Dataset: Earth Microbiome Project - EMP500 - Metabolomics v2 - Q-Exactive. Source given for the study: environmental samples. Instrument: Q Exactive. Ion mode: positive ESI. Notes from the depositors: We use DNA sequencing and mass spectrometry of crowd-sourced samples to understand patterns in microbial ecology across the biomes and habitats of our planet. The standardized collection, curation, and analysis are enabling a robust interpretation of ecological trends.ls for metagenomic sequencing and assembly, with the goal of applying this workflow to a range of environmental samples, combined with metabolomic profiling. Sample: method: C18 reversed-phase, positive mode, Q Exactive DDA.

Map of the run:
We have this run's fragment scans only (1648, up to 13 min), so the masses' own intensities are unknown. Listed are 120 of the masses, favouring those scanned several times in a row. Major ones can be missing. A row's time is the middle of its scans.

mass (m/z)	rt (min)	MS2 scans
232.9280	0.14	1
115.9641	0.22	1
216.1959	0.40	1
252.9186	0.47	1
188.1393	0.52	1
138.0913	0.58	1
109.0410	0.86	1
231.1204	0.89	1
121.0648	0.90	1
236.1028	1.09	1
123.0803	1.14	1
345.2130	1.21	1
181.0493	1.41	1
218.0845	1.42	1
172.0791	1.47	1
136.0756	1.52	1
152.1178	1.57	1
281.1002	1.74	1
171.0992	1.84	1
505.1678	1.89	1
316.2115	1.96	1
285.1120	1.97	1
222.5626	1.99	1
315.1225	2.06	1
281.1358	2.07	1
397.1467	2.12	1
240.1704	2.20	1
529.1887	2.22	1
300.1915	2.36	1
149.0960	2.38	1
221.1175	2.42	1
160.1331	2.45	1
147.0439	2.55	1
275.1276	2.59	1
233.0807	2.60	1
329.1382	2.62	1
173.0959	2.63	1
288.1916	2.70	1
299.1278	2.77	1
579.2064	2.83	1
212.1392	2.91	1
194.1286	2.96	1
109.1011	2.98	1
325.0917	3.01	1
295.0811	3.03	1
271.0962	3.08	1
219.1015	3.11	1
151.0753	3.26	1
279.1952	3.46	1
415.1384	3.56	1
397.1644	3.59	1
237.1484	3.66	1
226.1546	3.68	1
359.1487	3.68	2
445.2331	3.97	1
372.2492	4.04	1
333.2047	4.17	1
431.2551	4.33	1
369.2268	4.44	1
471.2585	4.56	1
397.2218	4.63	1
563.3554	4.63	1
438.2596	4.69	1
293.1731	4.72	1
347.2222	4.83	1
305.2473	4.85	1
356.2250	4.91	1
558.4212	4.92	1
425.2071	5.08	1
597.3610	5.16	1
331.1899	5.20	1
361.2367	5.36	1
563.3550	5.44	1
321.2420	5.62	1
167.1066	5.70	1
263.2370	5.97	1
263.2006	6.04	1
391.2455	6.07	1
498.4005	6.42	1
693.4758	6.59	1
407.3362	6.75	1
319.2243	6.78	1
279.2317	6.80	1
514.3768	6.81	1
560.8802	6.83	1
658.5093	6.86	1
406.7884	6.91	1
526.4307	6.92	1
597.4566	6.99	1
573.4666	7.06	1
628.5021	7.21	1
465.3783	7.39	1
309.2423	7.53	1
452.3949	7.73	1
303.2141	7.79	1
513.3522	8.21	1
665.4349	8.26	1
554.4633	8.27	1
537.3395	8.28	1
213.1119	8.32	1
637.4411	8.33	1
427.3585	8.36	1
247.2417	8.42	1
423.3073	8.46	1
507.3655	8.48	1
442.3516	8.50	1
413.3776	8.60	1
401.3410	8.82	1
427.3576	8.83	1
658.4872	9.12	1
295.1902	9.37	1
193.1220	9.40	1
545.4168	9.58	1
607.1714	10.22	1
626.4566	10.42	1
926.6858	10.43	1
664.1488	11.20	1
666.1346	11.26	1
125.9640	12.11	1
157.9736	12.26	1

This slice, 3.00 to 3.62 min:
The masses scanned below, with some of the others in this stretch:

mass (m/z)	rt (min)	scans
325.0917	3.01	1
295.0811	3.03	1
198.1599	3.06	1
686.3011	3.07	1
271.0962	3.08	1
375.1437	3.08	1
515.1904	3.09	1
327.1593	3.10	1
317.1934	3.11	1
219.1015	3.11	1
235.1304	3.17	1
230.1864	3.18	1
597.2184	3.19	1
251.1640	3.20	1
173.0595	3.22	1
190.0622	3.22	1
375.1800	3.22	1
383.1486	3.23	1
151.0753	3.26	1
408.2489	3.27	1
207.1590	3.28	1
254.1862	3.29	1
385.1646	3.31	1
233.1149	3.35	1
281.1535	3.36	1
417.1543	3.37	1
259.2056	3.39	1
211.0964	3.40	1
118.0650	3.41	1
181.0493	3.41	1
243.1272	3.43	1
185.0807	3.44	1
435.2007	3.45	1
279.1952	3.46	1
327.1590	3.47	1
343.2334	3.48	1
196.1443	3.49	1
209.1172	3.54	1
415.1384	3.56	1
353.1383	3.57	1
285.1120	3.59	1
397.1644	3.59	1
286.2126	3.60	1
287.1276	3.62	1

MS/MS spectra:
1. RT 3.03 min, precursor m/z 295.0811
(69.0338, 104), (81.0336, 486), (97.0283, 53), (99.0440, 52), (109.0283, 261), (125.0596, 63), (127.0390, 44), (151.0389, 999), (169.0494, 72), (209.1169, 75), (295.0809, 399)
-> The ion is C14H15O7+.
Peak assignments:
  m/z 295.0809 C14H15O7+ precursor
  m/z 169.0494 C8H9O4+
  m/z 151.0389 C8H7O3+
  m/z 127.0390 C6H7O3+
  m/z 125.0596 C7H9O2+
  m/z 109.0283 C6H5O2+
  m/z 99.0440 C5H7O2+
  m/z 97.0283 C5H5O2+
  m/z 81.0336 C5H5O+
  m/z 69.0338 C4H5O+

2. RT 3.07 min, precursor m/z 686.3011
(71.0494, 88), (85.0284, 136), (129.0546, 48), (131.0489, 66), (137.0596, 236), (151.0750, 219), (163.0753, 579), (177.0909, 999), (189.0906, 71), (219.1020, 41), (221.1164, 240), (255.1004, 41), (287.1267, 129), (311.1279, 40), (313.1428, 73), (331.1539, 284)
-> Ion C32H48NO15+, likely [M+NH4]+ of C32H44O15; structure open. Likely class: 2-arylbenzofuran flavonoids.
Peak assignments:
  m/z 331.1539 C19H23O5+
  m/z 313.1428 C19H21O4+
  m/z 311.1279 C19H19O4+
  m/z 287.1267 C17H19O4+
  m/z 255.1004 C16H15O3+
  m/z 221.1164 C13H17O3+
  m/z 219.1020 C13H15O3+
  m/z 189.0906 C12H13O2+
  m/z 177.0909 C11H13O2+
  m/z 163.0753 C10H11O2+
  m/z 151.0750 C9H11O2+
  m/z 137.0596 C8H9O2+
  m/z 131.0489 C9H7O+
  m/z 129.0546 C6H9O3+
  m/z 85.0284 C4H5O2+
  m/z 71.0494 C4H7O+
Candidates for C32H44O15 [M+NH4]+, with the chance of each:
  0.18 COc1cc(C2Oc3c(OC)cc(CCCO)cc3C2COC2OC(COC3OC(C)C(O)C(O)C3O)C(O)C(O)C2O)ccc1O
  0.14 COc1cc(C2Oc3c(OC)cc(CCCOC4OC(CO)C(O)C(O)C4O)cc3C2COC2OC(C)C(O)C(O)C2O)ccc1O
  0.06 COc1cc(C2Oc3c(OC)cc(CCCO)cc3C2COC2OC(CO)C(O)C(O)C2O)ccc1OC1OC(C)C(O)C(O)C1O (in silico)
  0.62 something else

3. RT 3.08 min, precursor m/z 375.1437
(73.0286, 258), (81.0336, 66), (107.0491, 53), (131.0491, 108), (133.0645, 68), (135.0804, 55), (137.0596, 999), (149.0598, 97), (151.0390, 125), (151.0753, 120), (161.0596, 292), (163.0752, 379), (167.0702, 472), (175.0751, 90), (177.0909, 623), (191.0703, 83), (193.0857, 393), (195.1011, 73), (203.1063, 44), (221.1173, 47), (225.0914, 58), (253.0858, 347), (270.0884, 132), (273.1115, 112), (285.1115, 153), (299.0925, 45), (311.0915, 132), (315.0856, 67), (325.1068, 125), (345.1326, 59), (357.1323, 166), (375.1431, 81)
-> The ion is C20H23O7+.
Peak assignments:
  m/z 375.1431 C20H23O7+ precursor
  m/z 357.1323 C20H21O6+
  m/z 345.1326 C19H21O6+
  m/z 325.1068 C19H17O5+
  m/z 315.0856 C17H15O6+
  m/z 311.0915 C18H15O5+
  m/z 285.1115 C17H17O4+
  m/z 273.1115 C16H17O4+
  m/z 270.0884 C16H14O4+•
  m/z 253.0858 C16H13O3+
  m/z 225.0914 C15H13O2+
  m/z 221.1173 C13H17O3+
  m/z 203.1063 C13H15O2+
  m/z 195.1011 C11H15O3+
  m/z 193.0857 C11H13O3+
  m/z 191.0703 C11H11O3+
  m/z 177.0909 C11H13O2+
  m/z 175.0751 C11H11O2+
  m/z 167.0702 C9H11O3+
  m/z 163.0752 C10H11O2+
  m/z 161.0596 C10H9O2+
  m/z 151.0753 C9H11O2+
  m/z 151.0390 C8H7O3+
  m/z 149.0598 C9H9O2+
  m/z 137.0596 C8H9O2+
  m/z 135.0804 C9H11O+
  m/z 133.0645 C9H9O+
  m/z 131.0491 C9H7O+
  m/z 107.0491 C7H7O+
  m/z 81.0336 C5H5O+
  m/z 73.0286 C3H5O2+

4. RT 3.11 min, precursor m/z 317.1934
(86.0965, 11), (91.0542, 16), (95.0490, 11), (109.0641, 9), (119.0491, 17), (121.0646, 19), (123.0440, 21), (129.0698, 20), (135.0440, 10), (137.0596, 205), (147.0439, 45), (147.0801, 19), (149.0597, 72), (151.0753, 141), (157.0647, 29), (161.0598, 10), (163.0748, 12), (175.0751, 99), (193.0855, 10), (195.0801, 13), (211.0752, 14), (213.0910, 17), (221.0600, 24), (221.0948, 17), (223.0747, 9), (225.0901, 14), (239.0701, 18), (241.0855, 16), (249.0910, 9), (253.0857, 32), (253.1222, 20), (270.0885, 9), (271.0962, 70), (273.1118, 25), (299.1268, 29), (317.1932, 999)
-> Best ion formula, uncertain: C14H30NaO6+. This ion alone may not settle the call.

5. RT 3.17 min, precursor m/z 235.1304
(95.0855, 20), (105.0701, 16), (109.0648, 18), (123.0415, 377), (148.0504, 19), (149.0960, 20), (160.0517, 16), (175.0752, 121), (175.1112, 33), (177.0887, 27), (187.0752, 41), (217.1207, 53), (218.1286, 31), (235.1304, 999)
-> The ion is C12H20NaO3+. This ion alone may not settle the call.
Peak assignments:
  m/z 235.1304 C12H20NaO3+ precursor
  m/z 217.1207 C12H18NaO2+
  m/z 177.0887 C9H14NaO2+
  m/z 175.1112 C12H15O+
  m/z 149.0960 C10H13O+
  m/z 123.0415 C5H8NaO2+
  m/z 109.0648 C7H9O+
  m/z 105.0701 C8H9+
  m/z 95.0855 C7H11+

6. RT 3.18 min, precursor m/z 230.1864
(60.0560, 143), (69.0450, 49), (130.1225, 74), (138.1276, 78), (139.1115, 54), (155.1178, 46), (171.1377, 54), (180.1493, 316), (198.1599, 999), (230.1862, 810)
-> Ion C11H24N3O2+, likely [M+H]+ of C11H23N3O2; structure open.
Peak assignments:
  m/z 230.1862 C11H24N3O2+ precursor
  m/z 198.1599 C10H20N3O+
  m/z 180.1493 C10H18N3+
  m/z 171.1377 C10H19O2+
  m/z 155.1178 C8H15N2O+
  m/z 139.1115 C9H15O+
  m/z 138.1276 C9H16N+
  m/z 130.1225 C7H16NO+
  m/z 69.0450 C3H5N2+

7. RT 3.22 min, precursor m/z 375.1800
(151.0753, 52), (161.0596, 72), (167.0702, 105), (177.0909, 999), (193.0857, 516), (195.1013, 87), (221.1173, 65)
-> The ion is C21H27O6+.
Peak assignments:
  m/z 221.1173 C13H17O3+
  m/z 195.1013 C11H15O3+
  m/z 193.0857 C11H13O3+
  m/z 177.0909 C11H13O2+
  m/z 167.0702 C9H11O3+
  m/z 161.0596 C10H9O2+
  m/z 151.0753 C9H11O2+

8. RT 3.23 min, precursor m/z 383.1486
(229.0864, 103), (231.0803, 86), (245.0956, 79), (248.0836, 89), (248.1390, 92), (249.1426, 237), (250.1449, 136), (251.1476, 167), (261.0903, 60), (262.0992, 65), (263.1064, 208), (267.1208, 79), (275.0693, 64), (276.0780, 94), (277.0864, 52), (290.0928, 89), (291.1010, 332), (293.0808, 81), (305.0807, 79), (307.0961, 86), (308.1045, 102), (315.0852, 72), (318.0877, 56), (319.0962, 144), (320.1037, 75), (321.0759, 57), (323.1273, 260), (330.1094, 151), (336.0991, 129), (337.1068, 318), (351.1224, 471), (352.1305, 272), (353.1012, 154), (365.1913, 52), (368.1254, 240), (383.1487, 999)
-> The ion is C22H23O6+.
Peak assignments:
  m/z 383.1487 C22H23O6+ precursor
  m/z 368.1254 C21H20O6+•
  m/z 353.1012 C20H17O6+
  m/z 352.1305 C21H20O5+•
  m/z 351.1224 C21H19O5+
  m/z 337.1068 C20H17O5+
  m/z 336.0991 C20H16O5+•
  m/z 330.1094 C18H18O6+•
  m/z 323.1273 C20H19O4+
  m/z 321.0759 C19H13O5+
  m/z 320.1037 C20H16O4+•
  m/z 319.0962 C20H15O4+
  m/z 318.0877 C20H14O4+•
  m/z 315.0852 C17H15O6+
  m/z 308.1045 C19H16O4+•
  m/z 307.0961 C19H15O4+
  m/z 305.0807 C19H13O4+
  m/z 293.0808 C18H13O4+
  m/z 291.1010 C19H15O3+
  m/z 290.0928 C19H14O3+•
  m/z 277.0864 C18H13O3+
  m/z 276.0780 C18H12O3+•
  m/z 263.1064 C18H15O2+
  m/z 262.0992 C18H14O2+•
  m/z 261.0903 C18H13O2+
  m/z 248.0836 C17H12O2+•
  m/z 245.0956 C18H13O+
  m/z 231.0803 C17H11O+
  m/z 229.0864 C14H13O3+

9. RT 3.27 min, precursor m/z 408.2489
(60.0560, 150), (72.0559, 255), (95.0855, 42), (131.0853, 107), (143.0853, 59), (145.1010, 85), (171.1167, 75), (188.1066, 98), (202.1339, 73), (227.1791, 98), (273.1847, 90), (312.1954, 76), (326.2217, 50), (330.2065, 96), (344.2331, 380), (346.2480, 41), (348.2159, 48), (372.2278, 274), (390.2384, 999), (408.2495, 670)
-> Ion C21H34N3O5+, likely [M+H]+ of C21H33N3O5; structure open.
Peak assignments:
  m/z 408.2495 C21H34N3O5+ precursor
  m/z 390.2384 C21H32N3O4+
  m/z 372.2278 C21H30N3O3+
  m/z 348.2159 C20H30NO4+
  m/z 346.2480 C20H32N3O2+
  m/z 344.2331 C20H30N3O2+
  m/z 330.2065 C20H28NO3+
  m/z 326.2217 C20H28N3O+
  m/z 312.1954 C20H26NO2+
  m/z 273.1847 C18H25O2+
  m/z 227.1791 C17H23+
  m/z 202.1339 C12H16N3+
  m/z 188.1066 C12H14NO+
  m/z 171.1167 C13H15+
  m/z 145.1010 C11H13+
  m/z 143.0853 C11H11+
  m/z 131.0853 C10H11+
  m/z 95.0855 C7H11+

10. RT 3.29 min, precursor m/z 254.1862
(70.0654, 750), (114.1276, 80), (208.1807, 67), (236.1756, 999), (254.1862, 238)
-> Ion C13H24N3O2+, likely [M+H]+ of C13H23N3O2; structure open.
Peak assignments:
  m/z 254.1862 C13H24N3O2+ precursor
  m/z 236.1756 C13H22N3O+
  m/z 208.1807 C12H22N3+
  m/z 114.1276 C7H16N+
  m/z 70.0654 C4H8N+

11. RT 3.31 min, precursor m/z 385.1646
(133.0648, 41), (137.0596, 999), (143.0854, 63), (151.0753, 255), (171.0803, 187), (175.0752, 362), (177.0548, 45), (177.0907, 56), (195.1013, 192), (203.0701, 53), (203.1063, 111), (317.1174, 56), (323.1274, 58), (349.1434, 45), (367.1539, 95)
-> The ion is C22H25O6+.
Peak assignments:
  m/z 367.1539 C22H23O5+
  m/z 349.1434 C22H21O4+
  m/z 323.1274 C20H19O4+
  m/z 317.1174 C21H17O3+
  m/z 203.1063 C13H15O2+
  m/z 203.0701 C12H11O3+
  m/z 195.1013 C11H15O3+
  m/z 177.0907 C11H13O2+
  m/z 177.0548 C10H9O3+
  m/z 175.0752 C11H11O2+
  m/z 171.0803 C12H11O+
  m/z 151.0753 C9H11O2+
  m/z 143.0854 C11H11+
  m/z 137.0596 C8H9O2+
  m/z 133.0648 C9H9O+

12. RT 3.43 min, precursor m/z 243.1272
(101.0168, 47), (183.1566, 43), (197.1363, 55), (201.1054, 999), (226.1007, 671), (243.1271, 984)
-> Neutral losses: NH3 to 226.1007. Candidate ion formulas, none certain: C10H19N4OS+, score 0.93. The first would be C10H18N4OS as [M+H]+. Assuming C10H19N4OS+: assigned ions: 226.1007 C10H16N3OS+, 201.1054 C9H17N2OS+, 101.0168 C3H5N2S+.

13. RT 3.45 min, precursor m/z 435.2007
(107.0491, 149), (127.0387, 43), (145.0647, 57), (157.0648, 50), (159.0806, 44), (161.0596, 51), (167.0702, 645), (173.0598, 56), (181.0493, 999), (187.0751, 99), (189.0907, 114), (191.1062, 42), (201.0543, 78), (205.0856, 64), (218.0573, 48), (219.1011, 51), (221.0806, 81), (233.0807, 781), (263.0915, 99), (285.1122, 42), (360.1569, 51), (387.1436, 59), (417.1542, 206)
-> Candidate ion formulas, none certain: C23H31O8+, score 0.79. The first would be C23H30O8 as [M+H]+. Assuming C23H31O8+: peaks explained: 387.1436 C21H23O7+, 285.1122 C17H17O4+, 263.0915 C14H15O5+, 233.0807 C13H13O4+, 221.0806 C12H13O4+, 219.1011 C13H15O3+, 205.0856 C12H13O3+, 201.0543 C12H9O3+, 191.1062 C12H15O2+, 189.0907 C12H13O2+, 187.0751 C12H11O2+, 181.0493 C9H9O4+, 173.0598 C11H9O2+, 167.0702 C9H11O3+, 161.0596 C10H9O2+, 159.0806 C11H11O+, 157.0648 C11H9O+, 145.0647 C10H9O+, 127.0387 C6H7O3+, 107.0491 C7H7O+.

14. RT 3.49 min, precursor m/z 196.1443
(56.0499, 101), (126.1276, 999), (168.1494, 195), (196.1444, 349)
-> Ion C10H18N3O+, likely [M+H]+ of C10H17N3O; structure open.
Peak assignments:
  m/z 196.1444 C10H18N3O+ precursor
  m/z 168.1494 C9H18N3+
  m/z 126.1276 C8H16N+
  m/z 56.0499 C3H6N+
Candidates for C10H17N3O [M+H]+, with the chance of each:
  0.14 2-amino-8-ethyl-1,3-diazaspiro[4.5]dec-1-en-4-one, CCC1CCC2(CC1)N=C(N)NC2=O
  0.09 CCCCCCC=C1N=C(N)NC1=O (in silico)
  0.06 2-amino-8,8-dimethyl-1,3-diazaspiro[4.5]dec-1-en-4-one, CC1(C)CCC2(CC1)N=C(N)NC2=O
  0.71 something else

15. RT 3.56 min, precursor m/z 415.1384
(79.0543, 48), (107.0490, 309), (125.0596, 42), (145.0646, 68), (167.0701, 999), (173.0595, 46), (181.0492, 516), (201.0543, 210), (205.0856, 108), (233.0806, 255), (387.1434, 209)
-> The ion is C22H23O8+.
Peak assignments:
  m/z 387.1434 C21H23O7+
  m/z 233.0806 C13H13O4+
  m/z 205.0856 C12H13O3+
  m/z 201.0543 C12H9O3+
  m/z 181.0492 C9H9O4+
  m/z 173.0595 C11H9O2+
  m/z 167.0701 C9H11O3+
  m/z 145.0646 C10H9O+
  m/z 125.0596 C7H9O2+
  m/z 107.0490 C7H7O+
  m/z 79.0543 C6H7+
Candidates, with the chance of each:
  0.19 COc1cc(C=C(C=O)C(C=O)=Cc2cc(OC)c(O)c(OC)c2)cc(OC)c1O as [M+H]+
  0.07 C=C(C(=O)c1cc(OC)c(O)c(OC)c1)C(CO)C(=O)c1cc(OC)c(O)c(OC)c1 as [M+H-H2O]+
  0.04 COc1cc(C2OC(=O)C3C(c4cc(OC)c(O)c(OC)c4)OCC23)cc(OC)c1O as [M+H-H2O]+ (in silico)
  0.70 something else

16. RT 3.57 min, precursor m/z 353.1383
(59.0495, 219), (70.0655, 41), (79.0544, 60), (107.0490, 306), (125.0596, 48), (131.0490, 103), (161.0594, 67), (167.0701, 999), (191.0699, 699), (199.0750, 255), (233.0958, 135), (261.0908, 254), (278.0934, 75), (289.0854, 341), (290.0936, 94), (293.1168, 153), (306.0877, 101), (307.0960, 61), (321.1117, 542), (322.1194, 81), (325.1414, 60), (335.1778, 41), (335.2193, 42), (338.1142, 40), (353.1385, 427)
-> The ion is C21H21O5+.
Peak assignments:
  m/z 353.1385 C21H21O5+ precursor
  m/z 321.1117 C20H17O4+
  m/z 307.0960 C19H15O4+
  m/z 306.0877 C19H14O4+•
  m/z 293.1168 C19H17O3+
  m/z 289.0854 C19H13O3+
  m/z 261.0908 C18H13O2+
  m/z 233.0958 C17H13O+
  m/z 199.0750 C13H11O2+
  m/z 191.0699 C11H11O3+
  m/z 167.0701 C9H11O3+
  m/z 161.0594 C10H9O2+
  m/z 131.0490 C9H7O+
  m/z 125.0596 C7H9O2+
  m/z 107.0490 C7H7O+
  m/z 79.0544 C6H7+
  m/z 59.0495 C3H7O+

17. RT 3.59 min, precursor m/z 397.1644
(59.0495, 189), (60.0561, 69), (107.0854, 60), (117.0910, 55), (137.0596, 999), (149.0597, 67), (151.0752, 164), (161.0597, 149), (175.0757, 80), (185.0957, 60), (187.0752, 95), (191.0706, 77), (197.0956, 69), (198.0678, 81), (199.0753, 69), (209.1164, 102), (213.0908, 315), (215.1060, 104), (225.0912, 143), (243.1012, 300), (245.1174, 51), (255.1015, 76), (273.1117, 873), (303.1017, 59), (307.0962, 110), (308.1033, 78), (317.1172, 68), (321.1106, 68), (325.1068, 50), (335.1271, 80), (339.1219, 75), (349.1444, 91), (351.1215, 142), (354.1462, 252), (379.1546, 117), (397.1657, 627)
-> The ion is C23H25O6+.
Peak assignments:
  m/z 397.1657 C23H25O6+ precursor
  m/z 379.1546 C23H23O5+
  m/z 354.1462 C21H22O5+•
  m/z 351.1215 C21H19O5+
  m/z 339.1219 C20H19O5+
  m/z 335.1271 C21H19O4+
  m/z 325.1068 C19H17O5+
  m/z 317.1172 C21H17O3+
  m/z 307.0962 C19H15O4+
  m/z 303.1017 C20H15O3+
  m/z 273.1117 C16H17O4+
  m/z 255.1015 C16H15O3+
  m/z 245.1174 C15H17O3+
  m/z 243.1012 C15H15O3+
  m/z 225.0912 C15H13O2+
  m/z 215.1060 C14H15O2+
  m/z 213.0908 C14H13O2+
  m/z 209.1164 C12H17O3+
  m/z 199.0753 C13H11O2+
  m/z 197.0956 C14H13O+
  m/z 191.0706 C11H11O3+
  m/z 187.0752 C12H11O2+
  m/z 185.0957 C13H13O+
  m/z 175.0757 C11H11O2+
  m/z 161.0597 C10H9O2+
  m/z 151.0752 C9H11O2+
  m/z 149.0597 C9H9O2+
  m/z 137.0596 C8H9O2+
  m/z 117.0910 C6H13O2+
  m/z 107.0854 C8H11+
  m/z 59.0495 C3H7O+

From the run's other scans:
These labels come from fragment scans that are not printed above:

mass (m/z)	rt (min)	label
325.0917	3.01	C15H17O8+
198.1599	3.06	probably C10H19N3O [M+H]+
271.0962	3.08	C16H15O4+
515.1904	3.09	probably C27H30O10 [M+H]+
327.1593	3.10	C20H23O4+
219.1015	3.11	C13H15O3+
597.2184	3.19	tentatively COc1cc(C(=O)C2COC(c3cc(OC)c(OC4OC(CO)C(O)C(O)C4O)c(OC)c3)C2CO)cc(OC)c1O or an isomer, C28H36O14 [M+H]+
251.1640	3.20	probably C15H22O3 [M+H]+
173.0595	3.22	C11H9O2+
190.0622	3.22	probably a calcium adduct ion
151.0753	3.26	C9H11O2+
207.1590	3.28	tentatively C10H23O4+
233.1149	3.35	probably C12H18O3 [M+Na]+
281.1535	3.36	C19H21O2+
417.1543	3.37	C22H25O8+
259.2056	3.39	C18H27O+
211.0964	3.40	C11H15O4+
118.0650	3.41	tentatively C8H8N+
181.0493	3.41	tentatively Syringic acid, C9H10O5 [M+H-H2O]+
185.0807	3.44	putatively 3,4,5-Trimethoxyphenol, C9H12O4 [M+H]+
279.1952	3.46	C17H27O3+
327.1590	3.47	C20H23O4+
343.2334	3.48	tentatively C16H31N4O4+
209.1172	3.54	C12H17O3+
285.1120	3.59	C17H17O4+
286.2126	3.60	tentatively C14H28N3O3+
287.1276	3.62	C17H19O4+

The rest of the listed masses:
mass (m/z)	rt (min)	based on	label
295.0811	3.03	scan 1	C14H15O7+
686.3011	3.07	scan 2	probably C32H44O15 [M+NH4]+
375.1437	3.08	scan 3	C20H23O7+
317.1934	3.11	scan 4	tentatively C14H30NaO6+
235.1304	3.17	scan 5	probably C12H20NaO3+
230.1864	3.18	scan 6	probably C11H23N3O2 [M+H]+
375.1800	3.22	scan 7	C21H27O6+
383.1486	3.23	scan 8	C22H23O6+
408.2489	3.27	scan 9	probably C21H33N3O5 [M+H]+
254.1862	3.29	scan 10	probably C13H23N3O2 [M+H]+
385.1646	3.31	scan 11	C22H25O6+
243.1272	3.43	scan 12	unlabelled
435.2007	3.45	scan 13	unlabelled
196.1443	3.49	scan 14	probably C10H17N3O [M+H]+
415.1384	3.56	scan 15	C22H23O8+
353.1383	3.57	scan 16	C21H21O5+
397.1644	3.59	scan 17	C23H25O6+